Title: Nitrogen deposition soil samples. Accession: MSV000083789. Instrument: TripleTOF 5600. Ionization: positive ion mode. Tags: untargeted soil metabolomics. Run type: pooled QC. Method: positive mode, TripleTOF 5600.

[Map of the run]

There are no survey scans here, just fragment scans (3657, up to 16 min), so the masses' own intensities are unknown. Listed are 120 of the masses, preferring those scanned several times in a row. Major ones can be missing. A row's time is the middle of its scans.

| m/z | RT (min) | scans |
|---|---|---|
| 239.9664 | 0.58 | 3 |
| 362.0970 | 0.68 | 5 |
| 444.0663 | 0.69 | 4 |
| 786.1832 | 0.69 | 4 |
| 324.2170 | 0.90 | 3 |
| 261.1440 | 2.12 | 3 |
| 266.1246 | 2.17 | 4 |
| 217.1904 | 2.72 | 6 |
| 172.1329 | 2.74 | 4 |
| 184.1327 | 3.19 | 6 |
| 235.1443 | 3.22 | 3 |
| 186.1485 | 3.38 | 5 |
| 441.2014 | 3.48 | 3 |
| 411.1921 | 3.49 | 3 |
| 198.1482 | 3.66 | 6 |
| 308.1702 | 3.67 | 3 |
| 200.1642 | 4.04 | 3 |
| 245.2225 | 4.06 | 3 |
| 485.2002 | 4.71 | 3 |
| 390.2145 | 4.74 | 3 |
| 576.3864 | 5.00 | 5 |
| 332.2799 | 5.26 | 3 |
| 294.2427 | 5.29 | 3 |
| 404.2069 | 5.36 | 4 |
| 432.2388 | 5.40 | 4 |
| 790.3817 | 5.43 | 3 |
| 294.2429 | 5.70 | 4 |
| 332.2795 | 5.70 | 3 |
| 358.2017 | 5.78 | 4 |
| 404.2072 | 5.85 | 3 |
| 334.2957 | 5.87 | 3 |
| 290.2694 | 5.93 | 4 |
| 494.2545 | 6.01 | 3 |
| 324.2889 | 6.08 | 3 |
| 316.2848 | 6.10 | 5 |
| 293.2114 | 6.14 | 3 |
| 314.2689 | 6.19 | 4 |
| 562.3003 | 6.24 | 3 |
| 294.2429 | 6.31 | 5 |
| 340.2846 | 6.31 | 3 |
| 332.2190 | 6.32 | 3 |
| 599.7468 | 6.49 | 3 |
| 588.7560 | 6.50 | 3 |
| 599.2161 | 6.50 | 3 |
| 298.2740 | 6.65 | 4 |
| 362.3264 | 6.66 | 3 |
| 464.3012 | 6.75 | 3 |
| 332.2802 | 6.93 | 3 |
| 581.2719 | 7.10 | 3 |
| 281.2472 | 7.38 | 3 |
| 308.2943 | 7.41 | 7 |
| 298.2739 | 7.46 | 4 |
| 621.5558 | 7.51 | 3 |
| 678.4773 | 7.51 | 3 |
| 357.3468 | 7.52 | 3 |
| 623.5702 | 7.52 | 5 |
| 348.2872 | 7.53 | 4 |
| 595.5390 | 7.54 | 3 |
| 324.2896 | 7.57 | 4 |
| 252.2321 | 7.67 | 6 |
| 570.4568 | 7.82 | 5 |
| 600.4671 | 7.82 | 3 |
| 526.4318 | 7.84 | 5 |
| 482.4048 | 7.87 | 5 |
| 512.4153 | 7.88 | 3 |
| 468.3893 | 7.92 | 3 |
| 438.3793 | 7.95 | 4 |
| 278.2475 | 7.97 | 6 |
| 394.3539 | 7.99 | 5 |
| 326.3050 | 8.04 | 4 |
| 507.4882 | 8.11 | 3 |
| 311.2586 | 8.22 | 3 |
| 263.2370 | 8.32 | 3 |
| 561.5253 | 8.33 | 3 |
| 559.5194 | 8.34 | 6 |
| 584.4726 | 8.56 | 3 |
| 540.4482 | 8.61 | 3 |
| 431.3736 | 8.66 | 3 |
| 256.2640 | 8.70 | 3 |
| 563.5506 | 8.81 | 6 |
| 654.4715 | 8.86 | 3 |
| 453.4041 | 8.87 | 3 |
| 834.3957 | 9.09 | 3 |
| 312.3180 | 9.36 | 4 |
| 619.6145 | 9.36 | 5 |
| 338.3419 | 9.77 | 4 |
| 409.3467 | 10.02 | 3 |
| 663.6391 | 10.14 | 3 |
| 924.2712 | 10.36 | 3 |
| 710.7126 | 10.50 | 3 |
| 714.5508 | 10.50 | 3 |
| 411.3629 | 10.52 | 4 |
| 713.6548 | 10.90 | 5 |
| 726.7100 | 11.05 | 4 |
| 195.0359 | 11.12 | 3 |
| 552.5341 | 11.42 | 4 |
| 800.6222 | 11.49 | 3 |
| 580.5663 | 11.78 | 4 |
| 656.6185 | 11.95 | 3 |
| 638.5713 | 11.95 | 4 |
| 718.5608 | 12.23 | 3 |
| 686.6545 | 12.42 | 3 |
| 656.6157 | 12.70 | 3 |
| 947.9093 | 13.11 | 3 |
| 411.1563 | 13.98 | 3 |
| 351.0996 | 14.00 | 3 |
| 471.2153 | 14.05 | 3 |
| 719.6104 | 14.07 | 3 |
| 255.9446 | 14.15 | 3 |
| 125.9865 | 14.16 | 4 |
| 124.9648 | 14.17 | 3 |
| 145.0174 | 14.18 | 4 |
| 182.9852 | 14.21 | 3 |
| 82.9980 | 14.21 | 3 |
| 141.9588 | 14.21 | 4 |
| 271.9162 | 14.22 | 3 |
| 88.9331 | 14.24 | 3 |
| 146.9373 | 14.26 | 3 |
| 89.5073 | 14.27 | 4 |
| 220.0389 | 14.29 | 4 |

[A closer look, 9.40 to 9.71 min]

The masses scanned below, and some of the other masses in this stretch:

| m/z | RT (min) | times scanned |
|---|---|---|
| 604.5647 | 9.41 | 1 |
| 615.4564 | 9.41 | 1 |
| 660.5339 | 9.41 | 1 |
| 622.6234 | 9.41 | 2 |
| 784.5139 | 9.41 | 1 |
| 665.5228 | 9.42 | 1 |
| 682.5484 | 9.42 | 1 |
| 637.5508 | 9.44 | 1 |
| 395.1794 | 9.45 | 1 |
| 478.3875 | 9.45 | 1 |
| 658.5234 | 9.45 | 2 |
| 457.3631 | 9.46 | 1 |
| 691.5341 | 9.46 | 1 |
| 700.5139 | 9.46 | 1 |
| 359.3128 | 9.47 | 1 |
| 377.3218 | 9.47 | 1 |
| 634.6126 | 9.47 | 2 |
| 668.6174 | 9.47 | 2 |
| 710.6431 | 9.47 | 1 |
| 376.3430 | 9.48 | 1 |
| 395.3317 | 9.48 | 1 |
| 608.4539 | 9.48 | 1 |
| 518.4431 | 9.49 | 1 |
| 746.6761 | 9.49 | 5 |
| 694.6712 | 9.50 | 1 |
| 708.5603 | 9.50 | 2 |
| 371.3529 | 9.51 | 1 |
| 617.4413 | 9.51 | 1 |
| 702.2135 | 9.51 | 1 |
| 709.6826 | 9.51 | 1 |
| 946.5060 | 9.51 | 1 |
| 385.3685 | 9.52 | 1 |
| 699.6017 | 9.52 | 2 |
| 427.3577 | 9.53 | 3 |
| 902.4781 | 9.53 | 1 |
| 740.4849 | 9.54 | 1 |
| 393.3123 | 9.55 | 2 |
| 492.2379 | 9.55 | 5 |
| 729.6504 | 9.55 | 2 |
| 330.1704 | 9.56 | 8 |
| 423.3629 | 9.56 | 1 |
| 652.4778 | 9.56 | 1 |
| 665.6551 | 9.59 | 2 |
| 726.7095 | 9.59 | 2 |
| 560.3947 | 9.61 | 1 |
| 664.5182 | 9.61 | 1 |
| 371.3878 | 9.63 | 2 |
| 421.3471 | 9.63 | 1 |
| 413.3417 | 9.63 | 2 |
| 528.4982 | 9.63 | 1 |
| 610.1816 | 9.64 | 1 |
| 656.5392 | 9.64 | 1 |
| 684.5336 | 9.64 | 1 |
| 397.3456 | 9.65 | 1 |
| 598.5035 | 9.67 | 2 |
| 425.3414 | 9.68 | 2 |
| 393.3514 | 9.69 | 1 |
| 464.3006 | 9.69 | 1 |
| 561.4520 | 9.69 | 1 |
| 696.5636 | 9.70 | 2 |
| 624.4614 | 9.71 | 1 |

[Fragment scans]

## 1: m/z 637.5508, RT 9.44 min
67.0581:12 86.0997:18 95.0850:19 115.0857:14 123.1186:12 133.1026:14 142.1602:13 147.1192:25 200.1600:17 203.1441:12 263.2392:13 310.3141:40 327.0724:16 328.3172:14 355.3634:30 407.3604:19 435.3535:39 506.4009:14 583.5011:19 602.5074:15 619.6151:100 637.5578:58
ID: Tentative composition C38H73N2O5+.

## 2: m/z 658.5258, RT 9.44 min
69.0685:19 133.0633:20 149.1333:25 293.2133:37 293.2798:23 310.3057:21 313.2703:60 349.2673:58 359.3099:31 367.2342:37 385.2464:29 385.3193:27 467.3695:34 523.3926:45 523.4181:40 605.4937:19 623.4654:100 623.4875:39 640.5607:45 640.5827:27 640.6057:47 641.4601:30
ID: Precursor loses H2O + NH3 to 623.4875. Small ions: 149.1333 C11H17+. No formula scored well. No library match.

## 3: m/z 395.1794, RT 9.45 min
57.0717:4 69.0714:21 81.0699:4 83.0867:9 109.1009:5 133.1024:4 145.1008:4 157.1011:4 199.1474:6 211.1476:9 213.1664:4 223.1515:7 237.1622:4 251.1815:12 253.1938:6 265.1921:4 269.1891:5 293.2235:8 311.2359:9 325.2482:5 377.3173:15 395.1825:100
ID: Small ions: 157.1011 C12H13+, 145.1008 C11H13+, 109.1009 C8H13+, 83.0867 C6H11+, 81.0699 C6H9+. No formula scored well. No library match.

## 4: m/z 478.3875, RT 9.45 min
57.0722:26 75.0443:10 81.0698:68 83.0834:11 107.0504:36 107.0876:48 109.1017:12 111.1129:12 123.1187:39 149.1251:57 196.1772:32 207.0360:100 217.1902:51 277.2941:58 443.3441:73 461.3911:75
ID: Composition C29H52NO4+; not identified further. A better scan would help confirm this. Much of the strong signal is not assigned to this ion.

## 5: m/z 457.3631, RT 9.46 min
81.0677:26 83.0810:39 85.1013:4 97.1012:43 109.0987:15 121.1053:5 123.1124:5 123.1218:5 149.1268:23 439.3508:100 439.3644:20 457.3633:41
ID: Precursor loses H2O to 439.3508. Small ions: 97.1012 C7H13+. No formula scored well. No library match.

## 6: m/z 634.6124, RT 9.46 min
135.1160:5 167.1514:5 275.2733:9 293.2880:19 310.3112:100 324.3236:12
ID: Formula candidates: C41H80NO3+ 0.70. If right, neutral C41H79NO3, [M+H]+. Assuming C41H80NO3+: assigned product ions: 310.3112 C20H40NO+, 275.2733 C20H35+, 135.1160 C10H15+. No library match.

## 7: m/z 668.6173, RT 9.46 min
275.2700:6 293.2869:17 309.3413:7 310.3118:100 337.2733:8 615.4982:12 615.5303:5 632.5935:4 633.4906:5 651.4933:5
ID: Tentative composition C41H82NO5+. A better scan would help confirm this.
Peak formulas, by exact mass:
632.5935 C41H78NO3+
337.2733 C21H37O3+
310.3118 C20H40NO+

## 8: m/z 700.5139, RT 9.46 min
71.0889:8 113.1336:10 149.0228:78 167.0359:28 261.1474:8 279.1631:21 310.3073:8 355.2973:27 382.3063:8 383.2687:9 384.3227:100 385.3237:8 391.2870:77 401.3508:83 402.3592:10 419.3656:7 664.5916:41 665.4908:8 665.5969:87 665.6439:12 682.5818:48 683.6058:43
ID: Small ions: 113.1336 C8H17+. No formula scored well. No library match.

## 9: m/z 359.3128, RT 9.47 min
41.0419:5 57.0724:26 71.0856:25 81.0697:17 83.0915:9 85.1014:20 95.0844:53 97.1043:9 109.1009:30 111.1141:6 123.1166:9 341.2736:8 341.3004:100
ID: Tentative composition C21H43O4+. A better scan would help confirm this.
Peak formulas, by exact mass:
123.1166 C9H15+
109.1009 C8H13+
95.0844 C7H11+
85.1014 C6H13+
81.0697 C6H9+
71.0856 C5H11+

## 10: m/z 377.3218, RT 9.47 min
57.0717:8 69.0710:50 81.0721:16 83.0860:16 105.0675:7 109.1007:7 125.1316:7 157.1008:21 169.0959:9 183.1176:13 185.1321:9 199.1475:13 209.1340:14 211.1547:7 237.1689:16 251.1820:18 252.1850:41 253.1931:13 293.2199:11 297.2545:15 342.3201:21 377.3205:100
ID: Tentative composition C28H41+.

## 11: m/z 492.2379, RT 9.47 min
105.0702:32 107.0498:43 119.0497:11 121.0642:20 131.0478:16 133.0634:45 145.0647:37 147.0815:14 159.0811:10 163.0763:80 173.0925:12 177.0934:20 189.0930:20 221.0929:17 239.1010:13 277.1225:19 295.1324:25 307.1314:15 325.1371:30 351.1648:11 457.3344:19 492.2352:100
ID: Likely formula C29H30O6 ([M+NH4]+, ion C29H34NO6+).
Chance of each structure for C29H30O6 [M+NH4]+:
0.09 c1ccc(OCC2CO2)c(Cc2cccc(Cc3ccccc3OCC3CO3)c2OCC2CO2)c1
0.06 CC(c1ccc(OCC2CO2)cc1)(c1ccc(OCC2CO2)cc1)c1ccc(OCC2CO2)cc1
0.04 c1cc(OCC2CO2)ccc1Cc1ccc(Cc2ccc(OCC3CO3)cc2)c(OCC2CO2)c1
0.81 other
Peak formulas, by exact mass:
492.2352 C29H34NO6+ precursor
307.1314 C20H19O3+
295.1324 C19H19O3+
277.1225 C19H17O2+
163.0763 C10H11O2+
159.0811 C11H11O+
147.0815 C10H11O+
145.0647 C10H9O+
121.0642 C8H9O+
119.0497 C8H7O+
107.0498 C7H7O+
105.0702 C8H9+

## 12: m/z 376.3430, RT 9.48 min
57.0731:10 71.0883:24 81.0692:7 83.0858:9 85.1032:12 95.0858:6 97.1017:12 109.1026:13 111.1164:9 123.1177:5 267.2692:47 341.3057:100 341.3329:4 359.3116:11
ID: Likely the lipid MG 18:0 (C21H42O4, [M+NH4]+).
Peak formulas, by exact mass:
341.3057 C21H41O3+
267.2692 C18H35O+
123.1177 C9H15+
111.1164 C8H15+
97.1017 C7H13+
95.0858 C7H11+
83.0858 C6H11+
81.0692 C6H9+

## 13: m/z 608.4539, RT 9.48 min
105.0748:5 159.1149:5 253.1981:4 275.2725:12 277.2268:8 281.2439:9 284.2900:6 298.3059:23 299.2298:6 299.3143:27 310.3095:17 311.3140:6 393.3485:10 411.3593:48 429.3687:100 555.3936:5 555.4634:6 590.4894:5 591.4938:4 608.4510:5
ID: Tentative composition C35H62NO7+. A better scan would help confirm this.

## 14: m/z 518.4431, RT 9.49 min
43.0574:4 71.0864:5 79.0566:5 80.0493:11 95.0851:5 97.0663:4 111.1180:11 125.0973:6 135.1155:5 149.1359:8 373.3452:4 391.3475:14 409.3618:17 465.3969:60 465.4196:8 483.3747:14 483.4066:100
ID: Precursor loses H2O + NH3 to 483.4066. Formula candidates: C29H60NO6+ 0.51. If right, neutral C29H56O6, [M+NH4]+. Assuming C29H60NO6+: fragments: 483.4066 C29H55O5+, 465.3969 C29H53O4+, 373.3452 C26H45O+, 125.0973 C8H13O+, 111.1180 C8H15+, 95.0851 C7H11+, 71.0864 C5H11+. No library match.

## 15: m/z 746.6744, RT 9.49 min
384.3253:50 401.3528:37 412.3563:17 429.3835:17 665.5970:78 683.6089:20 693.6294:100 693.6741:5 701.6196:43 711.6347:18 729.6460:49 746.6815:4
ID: Tentative composition C46H88N3O4+. Another ion of the same compound would help confirm this.
Peak formulas, by exact mass:
746.6815 C46H88N3O4+ precursor
729.6460 C46H85N2O4+
701.6196 C44H81N2O4+
693.6294 C46H81N2O2+
683.6089 C44H79N2O3+
665.5970 C44H77N2O2+
429.3835 C28H49N2O+
412.3563 C23H46N3O3+
401.3528 C26H45N2O+
384.3253 C26H42NO+

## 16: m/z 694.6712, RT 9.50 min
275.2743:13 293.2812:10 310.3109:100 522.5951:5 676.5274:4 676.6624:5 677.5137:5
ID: Likely the lipid Cer 44:1;O3 (C44H87NO4, [M+H]+). A better scan would help confirm this.
Peak formulas, by exact mass:
676.6624 C44H86NO3+
522.5951 C36H76N+
310.3109 C20H40NO+
275.2743 C20H35+

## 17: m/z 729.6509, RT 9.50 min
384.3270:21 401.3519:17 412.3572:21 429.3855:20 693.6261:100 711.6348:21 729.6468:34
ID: Likely formula C46H84N2O4 ([M+H]+, ion C46H85N2O4+).
Peak formulas, by exact mass:
729.6468 C46H85N2O4+ precursor
693.6261 C46H81N2O2+
429.3855 C28H49N2O+
412.3572 C28H46NO+
401.3519 C26H45N2O+
384.3270 C26H42NO+

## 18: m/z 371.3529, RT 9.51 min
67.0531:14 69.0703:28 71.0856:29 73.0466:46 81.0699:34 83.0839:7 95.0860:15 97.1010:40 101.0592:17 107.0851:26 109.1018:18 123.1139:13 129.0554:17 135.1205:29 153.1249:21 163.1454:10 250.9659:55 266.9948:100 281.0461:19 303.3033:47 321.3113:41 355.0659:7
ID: Small ions: 129.0554 C6H9O3+, 109.1018 C8H13+, 107.0851 C8H11+, 97.1010 C7H13+, 95.0860 C7H11+, 81.0699 C6H9+, 71.0856 C5H11+, 69.0703 C5H9+. No formula scored well. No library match.

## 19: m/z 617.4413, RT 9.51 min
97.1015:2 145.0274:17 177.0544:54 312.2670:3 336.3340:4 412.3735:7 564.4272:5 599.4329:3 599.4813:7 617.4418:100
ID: Likely formula C37H60O7 ([M+H]+, ion C37H61O7+).
Chance of each structure:
0.32 COc1cc(C=CC(=O)OCC2COC(=O)CCCCCCCCCCCCCCCCCCCCCCCO2)ccc1O as [M+H]+
0.09 COc1cc(C=CC(=O)OCCCCCCCCCCCCCCCCCCCCCCCC(=O)OCC(O)CO)ccc1O as [M+H-H2O]+
0.59 other
Peak formulas, by exact mass:
617.4418 C37H61O7+ precursor
599.4329 C37H59O6+
177.0544 C10H9O3+
145.0274 C9H5O2+
97.1015 C7H13+

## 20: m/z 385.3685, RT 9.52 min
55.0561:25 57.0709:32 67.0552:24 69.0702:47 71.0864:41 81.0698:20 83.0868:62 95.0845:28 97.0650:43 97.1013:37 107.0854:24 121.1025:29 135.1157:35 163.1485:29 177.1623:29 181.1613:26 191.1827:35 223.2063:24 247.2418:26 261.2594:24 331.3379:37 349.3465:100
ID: Likely formula C24H48O3 ([M+H]+, ion C24H49O3+). Class: Fatty Acyls.
Chance of each structure for C24H48O3 [M+H]+:
0.28 24-hydroxytetracosanoate, O=C(O)CCCCCCCCCCCCCCCCCCCCCCCO
0.03 15-hydroxytetracosanoic acid, CCCCCCCCCC(O)CCCCCCCCCCCCCC(=O)O
0.69 other
Peak formulas, by exact mass:
349.3465 C24H45O+
331.3379 C24H43+
163.1485 C12H19+
107.0854 C8H11+
97.1013 C7H13+
97.0650 C6H9O+
95.0845 C7H11+
81.0698 C6H9+
71.0864 C5H11+
69.0702 C5H9+
67.0552 C5H7+
57.0709 C4H9+

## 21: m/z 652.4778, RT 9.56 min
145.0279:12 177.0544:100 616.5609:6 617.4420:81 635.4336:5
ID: Tentatively COc1cc(C=CC(=O)OCCCCCCCCCCCCCCCCCCCCCCCC(=O)OCC(O)CO)ccc1O or a related isomer (C37H62O8, [M+NH4]+). Class: Cinnamic acids and derivatives.
Chance of each structure for C37H62O8 [M+NH4]+:
0.23 COc1cc(C=CC(=O)OCCCCCCCCCCCCCCCCCCCCCCCC(=O)OCC(O)CO)ccc1O
0.07 COc1cc(C=CC(=O)OCC(O)COC(=O)CCCCCCCCCCCCCCCCCCCCCCCO)ccc1O (in silico)
0.70 other
Peak formulas, by exact mass:
617.4420 C37H61O7+
177.0544 C10H9O3+
145.0279 C9H5O2+

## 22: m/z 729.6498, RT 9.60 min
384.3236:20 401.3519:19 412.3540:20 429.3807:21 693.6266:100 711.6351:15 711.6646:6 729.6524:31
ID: Likely formula C46H84N2O4 ([M+H]+, ion C46H85N2O4+).
Peak formulas, by exact mass:
729.6524 C46H85N2O4+ precursor
693.6266 C46H81N2O2+
401.3519 C26H45N2O+

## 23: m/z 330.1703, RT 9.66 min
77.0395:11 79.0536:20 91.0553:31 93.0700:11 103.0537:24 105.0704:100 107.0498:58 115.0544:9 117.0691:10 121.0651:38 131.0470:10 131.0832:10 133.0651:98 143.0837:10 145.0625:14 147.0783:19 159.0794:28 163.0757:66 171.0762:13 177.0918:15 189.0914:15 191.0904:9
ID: Tentatively c1cc(OCC2CO2)ccc1Cc1ccc(OCC2CO2)cc1 or a related isomer (C19H20O4, [M+NH4]+). Class: Benzene and substituted derivatives.
Chance of each structure for C19H20O4 [M+NH4]+:
0.30 c1cc(OCC2CO2)ccc1Cc1ccc(OCC2CO2)cc1
0.12 c1ccc(OCC2CO2)c(Cc2ccccc2OCC2CO2)c1
0.07 c1ccc(OCC2CO2)c(Cc2ccc(OCC3CO3)cc2)c1
0.51 other
Peak formulas, by exact mass:
189.0914 C12H13O2+
177.0918 C11H13O2+
163.0757 C10H11O2+
133.0651 C9H9O+
121.0651 C8H9O+
117.0691 C9H9+
115.0544 C9H7+
107.0498 C7H7O+
105.0704 C8H9+
103.0537 C8H7+
93.0700 C7H9+
91.0553 C7H7+
79.0536 C6H7+
77.0395 C6H5+

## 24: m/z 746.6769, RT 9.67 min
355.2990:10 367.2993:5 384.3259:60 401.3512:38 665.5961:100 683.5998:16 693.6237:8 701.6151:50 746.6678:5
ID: Tentative composition C46H88N3O4+. Another ion of the same compound would help confirm this.
Peak formulas, by exact mass:
701.6151 C44H81N2O4+
665.5961 C44H77N2O2+
401.3512 C26H45N2O+
384.3259 C26H42NO+
367.2993 C26H39O+
355.2990 C25H39O+

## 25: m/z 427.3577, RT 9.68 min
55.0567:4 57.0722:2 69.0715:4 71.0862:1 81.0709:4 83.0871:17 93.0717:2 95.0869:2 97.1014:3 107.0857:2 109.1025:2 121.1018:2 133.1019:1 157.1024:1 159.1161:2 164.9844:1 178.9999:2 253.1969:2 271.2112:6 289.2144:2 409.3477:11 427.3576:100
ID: Tentative composition C29H47O2+. A better scan would help confirm this.

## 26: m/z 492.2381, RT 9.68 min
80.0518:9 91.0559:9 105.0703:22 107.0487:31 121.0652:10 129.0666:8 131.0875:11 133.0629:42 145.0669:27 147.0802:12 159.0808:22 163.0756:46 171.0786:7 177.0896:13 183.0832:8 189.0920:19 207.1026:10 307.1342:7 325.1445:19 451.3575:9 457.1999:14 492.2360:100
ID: Likely formula C29H30O6 ([M+NH4]+, ion C29H34NO6+).
Chance of each structure for C29H30O6 [M+NH4]+:
0.09 c1ccc(OCC2CO2)c(Cc2cccc(Cc3ccccc3OCC3CO3)c2OCC2CO2)c1
0.06 CC(c1ccc(OCC2CO2)cc1)(c1ccc(OCC2CO2)cc1)c1ccc(OCC2CO2)cc1
0.04 c1cc(OCC2CO2)ccc1Cc1ccc(Cc2ccc(OCC3CO3)cc2)c(OCC2CO2)c1
0.81 other
Peak formulas, by exact mass:
492.2360 C29H34NO6+ precursor
457.1999 C29H29O5+
325.1445 C20H21O4+
307.1342 C20H19O3+
207.1026 C12H15O3+
189.0920 C12H13O2+
163.0756 C10H11O2+
159.0808 C11H11O+
147.0802 C10H11O+
121.0652 C8H9O+
107.0487 C7H7O+
105.0703 C8H9+

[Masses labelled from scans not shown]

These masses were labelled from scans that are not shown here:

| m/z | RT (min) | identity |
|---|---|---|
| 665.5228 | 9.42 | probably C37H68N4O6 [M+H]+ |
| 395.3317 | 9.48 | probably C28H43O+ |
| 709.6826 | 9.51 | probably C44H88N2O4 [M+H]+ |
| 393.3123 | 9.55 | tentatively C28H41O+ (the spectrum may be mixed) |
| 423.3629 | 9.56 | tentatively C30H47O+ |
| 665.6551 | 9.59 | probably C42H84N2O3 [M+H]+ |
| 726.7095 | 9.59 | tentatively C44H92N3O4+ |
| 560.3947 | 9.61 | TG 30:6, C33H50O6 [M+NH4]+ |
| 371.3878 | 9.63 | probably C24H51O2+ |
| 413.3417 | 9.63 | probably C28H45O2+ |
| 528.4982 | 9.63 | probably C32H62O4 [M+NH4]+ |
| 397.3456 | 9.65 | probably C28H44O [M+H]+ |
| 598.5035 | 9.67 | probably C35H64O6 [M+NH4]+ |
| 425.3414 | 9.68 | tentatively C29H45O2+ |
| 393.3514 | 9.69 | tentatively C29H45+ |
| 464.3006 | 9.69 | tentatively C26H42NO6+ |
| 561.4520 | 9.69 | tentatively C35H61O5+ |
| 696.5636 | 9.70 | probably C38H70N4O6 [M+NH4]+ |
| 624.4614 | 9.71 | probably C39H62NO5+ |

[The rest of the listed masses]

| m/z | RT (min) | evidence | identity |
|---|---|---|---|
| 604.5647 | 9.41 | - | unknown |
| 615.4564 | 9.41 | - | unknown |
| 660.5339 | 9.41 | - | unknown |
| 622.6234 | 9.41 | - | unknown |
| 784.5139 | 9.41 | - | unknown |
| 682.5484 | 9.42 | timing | probably [M+NH4]+ of the molecule that gives 665.5228 (C37H68N4O6) |
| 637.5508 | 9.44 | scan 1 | tentatively C38H73N2O5+ |
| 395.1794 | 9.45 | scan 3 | unknown |
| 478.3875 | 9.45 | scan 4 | probably C29H52NO4+ (the spectrum may be mixed) |
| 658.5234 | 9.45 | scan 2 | unknown |
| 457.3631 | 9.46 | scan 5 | unknown |
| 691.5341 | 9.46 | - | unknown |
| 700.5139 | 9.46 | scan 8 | unknown |
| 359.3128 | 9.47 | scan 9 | tentatively C21H43O4+ |
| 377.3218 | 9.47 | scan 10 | tentatively C28H41+ |
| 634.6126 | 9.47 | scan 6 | unknown |
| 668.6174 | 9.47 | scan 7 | tentatively C41H82NO5+ |
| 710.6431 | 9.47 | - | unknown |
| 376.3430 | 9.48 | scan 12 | likely MG 18:0, C21H42O4 [M+NH4]+ |
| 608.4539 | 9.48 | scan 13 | tentatively C35H62NO7+ |
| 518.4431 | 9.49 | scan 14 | unknown |
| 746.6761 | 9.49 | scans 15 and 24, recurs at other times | tentatively C46H88N3O4+ (perhaps background, or a peak's tail) |
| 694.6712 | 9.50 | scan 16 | likely Cer 44:1;O3, C44H87NO4 [M+H]+ |
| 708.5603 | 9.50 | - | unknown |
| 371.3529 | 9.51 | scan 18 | unknown |
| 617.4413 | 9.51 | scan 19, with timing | probably [M+H-H2O]+ of the molecule that gives 652.4778 (C37H62O8) |
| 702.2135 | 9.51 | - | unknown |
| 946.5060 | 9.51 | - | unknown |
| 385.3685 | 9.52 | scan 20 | probably C24H48O3 [M+H]+ |
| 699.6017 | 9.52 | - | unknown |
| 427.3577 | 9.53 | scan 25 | tentatively C29H47O2+ |
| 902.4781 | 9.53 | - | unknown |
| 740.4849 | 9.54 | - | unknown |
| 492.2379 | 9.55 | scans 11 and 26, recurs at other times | probably C29H30O6 [M+NH4]+ (perhaps background, or a peak's tail) |
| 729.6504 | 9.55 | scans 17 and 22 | probably C46H84N2O4 [M+H]+ |
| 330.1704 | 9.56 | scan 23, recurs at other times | tentatively c1cc(OCC2CO2)ccc1Cc1ccc(OCC2CO2)cc1 or an isomer, C19H20O4 [M+NH4]+, usually a lab contaminant (perhaps background, or a peak's tail) |
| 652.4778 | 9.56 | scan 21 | tentatively COc1cc(C=CC(=O)OCCCCCCCCCCCCCCCCCCCCCCCC(=O)OCC(O)CO)ccc1O or an isomer, C37H62O8 [M+NH4]+ |
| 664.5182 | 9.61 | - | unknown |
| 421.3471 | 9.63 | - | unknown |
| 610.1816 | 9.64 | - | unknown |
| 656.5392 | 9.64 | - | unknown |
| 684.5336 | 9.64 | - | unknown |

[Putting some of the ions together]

- At 9.42 min, 2 masses probably come from one molecule, C37H68N4O6: 665.5228 [M+H]+ and 682.5484 [M+NH4]+.
- At 9.56 min, 2 masses probably come from one molecule, tentatively COc1cc(C=CC(=O)OCCCCCCCCCCCCCCCCCCCCCCCC(=O)OCC(O)CO)ccc1O or an isomer (C37H62O8): 652.4778 [M+NH4]+ and 617.4413 [M+H-H2O]+.